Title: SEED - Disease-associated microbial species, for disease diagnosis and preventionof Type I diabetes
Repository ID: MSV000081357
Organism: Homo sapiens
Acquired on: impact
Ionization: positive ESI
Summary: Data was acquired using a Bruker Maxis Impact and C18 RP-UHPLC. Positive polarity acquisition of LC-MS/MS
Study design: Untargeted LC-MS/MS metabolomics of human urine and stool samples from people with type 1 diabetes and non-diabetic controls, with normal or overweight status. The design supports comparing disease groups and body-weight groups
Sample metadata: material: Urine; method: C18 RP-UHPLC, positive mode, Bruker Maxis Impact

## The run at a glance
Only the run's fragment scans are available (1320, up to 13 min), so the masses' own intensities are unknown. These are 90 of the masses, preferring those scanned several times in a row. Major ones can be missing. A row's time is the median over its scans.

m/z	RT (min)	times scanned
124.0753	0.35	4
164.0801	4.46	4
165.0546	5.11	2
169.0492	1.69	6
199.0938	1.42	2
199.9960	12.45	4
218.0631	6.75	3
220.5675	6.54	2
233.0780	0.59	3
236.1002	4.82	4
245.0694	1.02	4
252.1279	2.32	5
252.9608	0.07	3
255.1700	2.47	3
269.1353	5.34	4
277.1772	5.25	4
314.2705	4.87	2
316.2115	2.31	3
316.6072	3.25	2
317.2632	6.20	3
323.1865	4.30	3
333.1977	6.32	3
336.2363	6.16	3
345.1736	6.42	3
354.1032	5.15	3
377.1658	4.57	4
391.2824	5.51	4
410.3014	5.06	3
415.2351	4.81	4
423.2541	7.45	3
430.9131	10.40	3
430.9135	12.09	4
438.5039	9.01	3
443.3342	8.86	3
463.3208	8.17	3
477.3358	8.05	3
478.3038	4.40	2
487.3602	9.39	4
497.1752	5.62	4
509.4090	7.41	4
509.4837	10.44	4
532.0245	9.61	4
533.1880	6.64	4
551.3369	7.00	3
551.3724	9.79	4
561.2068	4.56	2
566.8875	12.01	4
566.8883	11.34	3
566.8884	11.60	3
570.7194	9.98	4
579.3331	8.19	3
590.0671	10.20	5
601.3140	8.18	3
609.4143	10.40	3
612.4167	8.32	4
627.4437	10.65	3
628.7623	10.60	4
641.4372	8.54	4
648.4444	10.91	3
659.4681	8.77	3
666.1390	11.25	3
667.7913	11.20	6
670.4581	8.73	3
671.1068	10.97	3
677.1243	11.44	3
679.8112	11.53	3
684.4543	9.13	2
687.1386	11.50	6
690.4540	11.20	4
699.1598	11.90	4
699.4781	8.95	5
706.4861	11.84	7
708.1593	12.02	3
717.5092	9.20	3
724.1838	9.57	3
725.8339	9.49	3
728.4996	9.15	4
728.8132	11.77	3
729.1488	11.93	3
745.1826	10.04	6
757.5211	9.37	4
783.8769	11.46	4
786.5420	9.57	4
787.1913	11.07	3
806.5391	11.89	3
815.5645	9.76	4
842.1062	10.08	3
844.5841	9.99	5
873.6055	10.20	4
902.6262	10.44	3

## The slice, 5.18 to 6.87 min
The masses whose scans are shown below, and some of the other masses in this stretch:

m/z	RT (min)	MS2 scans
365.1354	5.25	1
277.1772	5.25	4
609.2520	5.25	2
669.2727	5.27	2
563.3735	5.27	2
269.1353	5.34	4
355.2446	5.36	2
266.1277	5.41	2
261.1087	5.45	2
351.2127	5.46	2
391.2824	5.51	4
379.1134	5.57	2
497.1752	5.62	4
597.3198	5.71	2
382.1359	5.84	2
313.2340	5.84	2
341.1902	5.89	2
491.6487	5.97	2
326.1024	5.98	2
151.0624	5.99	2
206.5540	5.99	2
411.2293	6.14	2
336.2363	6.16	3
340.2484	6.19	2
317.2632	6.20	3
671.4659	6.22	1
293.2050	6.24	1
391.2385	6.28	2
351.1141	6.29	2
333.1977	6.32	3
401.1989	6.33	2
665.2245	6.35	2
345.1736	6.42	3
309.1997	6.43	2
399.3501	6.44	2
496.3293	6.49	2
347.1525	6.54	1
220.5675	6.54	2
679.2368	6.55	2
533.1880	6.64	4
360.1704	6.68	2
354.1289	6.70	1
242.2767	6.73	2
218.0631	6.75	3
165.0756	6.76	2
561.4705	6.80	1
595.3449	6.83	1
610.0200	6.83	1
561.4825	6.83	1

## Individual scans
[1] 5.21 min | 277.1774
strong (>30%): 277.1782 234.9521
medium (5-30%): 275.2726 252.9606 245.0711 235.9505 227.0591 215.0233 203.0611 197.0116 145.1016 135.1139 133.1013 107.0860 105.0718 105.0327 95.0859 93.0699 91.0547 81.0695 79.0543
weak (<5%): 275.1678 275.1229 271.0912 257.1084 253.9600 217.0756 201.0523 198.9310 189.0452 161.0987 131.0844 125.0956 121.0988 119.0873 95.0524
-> Best ion formula, uncertain: C17H25O3+. This scan alone may not settle the call.

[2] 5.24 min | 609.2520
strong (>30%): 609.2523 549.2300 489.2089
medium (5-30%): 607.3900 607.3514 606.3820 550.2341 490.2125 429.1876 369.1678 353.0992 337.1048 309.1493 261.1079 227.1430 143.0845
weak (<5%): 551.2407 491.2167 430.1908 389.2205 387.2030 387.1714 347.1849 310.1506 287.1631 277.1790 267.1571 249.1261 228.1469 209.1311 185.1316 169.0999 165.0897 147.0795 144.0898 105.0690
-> Ion C28H42NaO13+, likely [M+Na]+ of C28H42O13; structure open. This scan alone may not settle the call.
Assigned peaks:
261.1079 = C13H18NaO4+
369.1678 = C20H26NaO5+
429.1876 = C22H30NaO7+
549.2300 = C26H38NaO11+ (C2H4O2 lost)
551.2407 = C26H40NaO11+ (C2H2O2 lost)
609.2523 = C28H42NaO13+ (precursor)

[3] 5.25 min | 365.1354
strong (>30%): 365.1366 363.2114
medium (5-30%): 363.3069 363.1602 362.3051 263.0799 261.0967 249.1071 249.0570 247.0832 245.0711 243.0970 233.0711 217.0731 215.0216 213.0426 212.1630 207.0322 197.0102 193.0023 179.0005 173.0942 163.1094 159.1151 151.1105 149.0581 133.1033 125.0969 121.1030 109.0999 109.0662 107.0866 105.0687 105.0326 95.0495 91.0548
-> Best ion formula, uncertain: C20H22NaO5+. This ion alone may not settle the call.

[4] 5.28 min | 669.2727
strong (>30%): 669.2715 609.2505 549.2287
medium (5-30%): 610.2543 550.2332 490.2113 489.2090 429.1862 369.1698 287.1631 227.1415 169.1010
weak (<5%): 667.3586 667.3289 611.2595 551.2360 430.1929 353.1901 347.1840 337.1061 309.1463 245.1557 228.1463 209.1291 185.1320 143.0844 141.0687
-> Best ion formula, uncertain: C30H46NaO15+. This scan alone may not settle the call.
Assigned peaks:
169.1010 = C13H13+
369.1698 = C20H26NaO5+
429.1862 = C22H30NaO7+
489.2090 = C24H34NaO9+
609.2505 = C28H42NaO13+ (C2H4O2 lost)
669.2715 = C30H46NaO15+ (precursor)

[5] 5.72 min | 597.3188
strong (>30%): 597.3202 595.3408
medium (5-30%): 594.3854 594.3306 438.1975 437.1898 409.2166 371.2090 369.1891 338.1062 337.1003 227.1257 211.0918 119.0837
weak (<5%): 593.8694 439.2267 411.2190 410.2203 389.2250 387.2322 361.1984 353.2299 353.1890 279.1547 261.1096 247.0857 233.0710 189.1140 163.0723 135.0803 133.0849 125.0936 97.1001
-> The ion is C29H50NaO11+. This scan alone may not settle the call.

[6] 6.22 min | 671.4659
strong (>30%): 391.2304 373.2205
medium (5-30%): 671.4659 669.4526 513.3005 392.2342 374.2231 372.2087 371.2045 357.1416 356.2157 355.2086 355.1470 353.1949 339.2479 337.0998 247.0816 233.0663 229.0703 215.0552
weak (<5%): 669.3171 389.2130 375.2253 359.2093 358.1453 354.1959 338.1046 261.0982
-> Candidate ion formulas, none certain: C37H68O8P+, score 0.21. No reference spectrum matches.

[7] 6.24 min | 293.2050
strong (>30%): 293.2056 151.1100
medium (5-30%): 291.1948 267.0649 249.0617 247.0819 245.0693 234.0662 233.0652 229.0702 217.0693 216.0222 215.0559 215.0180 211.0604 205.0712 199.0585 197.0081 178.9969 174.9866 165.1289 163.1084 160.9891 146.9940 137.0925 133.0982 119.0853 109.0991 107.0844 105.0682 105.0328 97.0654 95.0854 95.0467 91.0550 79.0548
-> By mass alone: 79.0548 C6H7+. No confident formula. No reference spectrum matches.

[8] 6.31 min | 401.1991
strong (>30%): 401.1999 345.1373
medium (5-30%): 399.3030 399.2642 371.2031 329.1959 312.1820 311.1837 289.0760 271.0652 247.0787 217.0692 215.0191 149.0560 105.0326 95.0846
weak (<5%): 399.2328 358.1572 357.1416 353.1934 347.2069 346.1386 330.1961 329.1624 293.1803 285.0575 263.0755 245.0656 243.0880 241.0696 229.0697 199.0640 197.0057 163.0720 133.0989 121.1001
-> Neutral losses: CH4S to 353.1934, C4H8 to 345.1373. No confident formula. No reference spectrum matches.

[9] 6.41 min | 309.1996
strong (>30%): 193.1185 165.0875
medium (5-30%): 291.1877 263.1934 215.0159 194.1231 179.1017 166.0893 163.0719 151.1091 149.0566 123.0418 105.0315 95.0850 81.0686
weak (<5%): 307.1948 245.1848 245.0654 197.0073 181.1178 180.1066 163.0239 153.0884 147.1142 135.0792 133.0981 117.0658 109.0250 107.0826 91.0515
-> Candidate ion formulas, none certain: C13H29N2O6+, score 0.08. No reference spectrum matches.

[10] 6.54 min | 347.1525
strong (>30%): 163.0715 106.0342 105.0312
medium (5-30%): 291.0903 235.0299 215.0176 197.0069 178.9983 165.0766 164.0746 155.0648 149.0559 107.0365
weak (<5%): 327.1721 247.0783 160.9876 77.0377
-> Best ion formula, uncertain: C19H23O6+. This spectrum alone may not be enough to confirm it. Much of the strong signal is not assigned to this ion.

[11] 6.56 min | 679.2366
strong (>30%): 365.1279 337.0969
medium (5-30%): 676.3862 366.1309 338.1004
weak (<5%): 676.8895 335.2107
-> Candidate ion formulas, none certain: C36H39O13+, score 0.12. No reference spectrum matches.

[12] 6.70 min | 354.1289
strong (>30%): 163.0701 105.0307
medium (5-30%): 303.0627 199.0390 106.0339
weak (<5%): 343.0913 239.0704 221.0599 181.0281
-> Best ion formula, uncertain: C18H21NNaO5+. This ion alone may not settle the call.
Assigned peaks:
105.0307 = C5H6NaO+

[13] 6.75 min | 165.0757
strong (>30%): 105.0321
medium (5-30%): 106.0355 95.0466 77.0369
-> Candidate ion formulas, none certain: C7H9N4O+, score 0.29. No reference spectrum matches.

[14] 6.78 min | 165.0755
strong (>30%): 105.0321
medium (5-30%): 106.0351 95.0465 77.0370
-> Candidate ion formulas, none certain: C7H9N4O+, score 0.31. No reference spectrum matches.

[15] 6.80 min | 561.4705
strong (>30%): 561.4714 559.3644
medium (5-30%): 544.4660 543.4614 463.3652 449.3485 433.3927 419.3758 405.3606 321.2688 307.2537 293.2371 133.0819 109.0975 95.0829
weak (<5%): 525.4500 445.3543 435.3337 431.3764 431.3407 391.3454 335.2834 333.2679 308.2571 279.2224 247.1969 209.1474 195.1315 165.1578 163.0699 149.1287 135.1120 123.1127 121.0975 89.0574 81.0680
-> Neutral losses: H2O to 543.4614. No confident formula. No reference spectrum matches.

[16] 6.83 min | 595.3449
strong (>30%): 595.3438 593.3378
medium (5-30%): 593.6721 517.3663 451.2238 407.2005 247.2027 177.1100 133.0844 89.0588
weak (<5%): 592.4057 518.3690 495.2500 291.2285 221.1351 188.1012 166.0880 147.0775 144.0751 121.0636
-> By mass alone: 144.0751 C5H10N3O2+, 89.0588 C4H9O2+. No confident formula. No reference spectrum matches.

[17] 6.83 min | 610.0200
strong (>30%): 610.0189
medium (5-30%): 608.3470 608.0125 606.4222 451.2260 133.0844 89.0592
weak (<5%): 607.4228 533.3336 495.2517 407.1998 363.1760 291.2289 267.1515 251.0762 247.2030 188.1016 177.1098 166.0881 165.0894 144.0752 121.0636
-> By mass alone: 144.0752 C5H10N3O2+, 89.0592 C4H9O2+. No confident formula. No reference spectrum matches.

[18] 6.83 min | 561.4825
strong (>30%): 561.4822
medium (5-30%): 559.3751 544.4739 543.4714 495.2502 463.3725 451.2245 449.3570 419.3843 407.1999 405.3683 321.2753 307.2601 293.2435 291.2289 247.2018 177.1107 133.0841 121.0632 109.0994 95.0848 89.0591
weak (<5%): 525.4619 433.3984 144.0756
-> The ion is C36H65O4+. This scan alone may not settle the call.

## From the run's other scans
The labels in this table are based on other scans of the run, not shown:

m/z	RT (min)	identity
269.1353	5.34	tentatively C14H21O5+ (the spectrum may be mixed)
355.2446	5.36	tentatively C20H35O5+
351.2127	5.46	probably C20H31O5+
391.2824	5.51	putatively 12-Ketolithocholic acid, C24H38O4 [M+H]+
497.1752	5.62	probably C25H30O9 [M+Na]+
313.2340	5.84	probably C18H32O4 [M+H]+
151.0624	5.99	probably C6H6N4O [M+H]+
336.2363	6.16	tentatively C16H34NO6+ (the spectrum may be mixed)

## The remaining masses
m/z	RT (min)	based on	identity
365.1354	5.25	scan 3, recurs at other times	tentatively C20H22NaO5+ (perhaps background, or a peak's tail)
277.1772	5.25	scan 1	tentatively C17H25O3+
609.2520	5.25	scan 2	probably C28H42O13 [M+Na]+
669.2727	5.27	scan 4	tentatively C30H46NaO15+
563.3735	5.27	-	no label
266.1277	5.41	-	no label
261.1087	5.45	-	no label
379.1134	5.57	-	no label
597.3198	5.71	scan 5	probably C29H50NaO11+
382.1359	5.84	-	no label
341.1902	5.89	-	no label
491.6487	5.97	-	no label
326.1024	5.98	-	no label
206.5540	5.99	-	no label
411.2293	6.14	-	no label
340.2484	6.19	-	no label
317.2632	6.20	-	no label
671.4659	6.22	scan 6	no label
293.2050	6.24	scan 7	no label
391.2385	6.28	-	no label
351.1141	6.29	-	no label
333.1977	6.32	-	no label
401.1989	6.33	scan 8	no label
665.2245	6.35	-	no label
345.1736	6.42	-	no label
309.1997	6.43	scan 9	no label
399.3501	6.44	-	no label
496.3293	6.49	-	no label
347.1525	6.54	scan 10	tentatively C19H23O6+ (the spectrum may be mixed)
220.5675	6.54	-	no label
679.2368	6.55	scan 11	no label
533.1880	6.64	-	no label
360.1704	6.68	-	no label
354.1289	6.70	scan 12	tentatively C18H21NNaO5+
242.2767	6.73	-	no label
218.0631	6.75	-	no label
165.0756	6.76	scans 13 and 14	no label
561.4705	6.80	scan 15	no label
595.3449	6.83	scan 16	no label
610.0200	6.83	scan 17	no label
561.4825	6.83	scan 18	probably C36H65O4+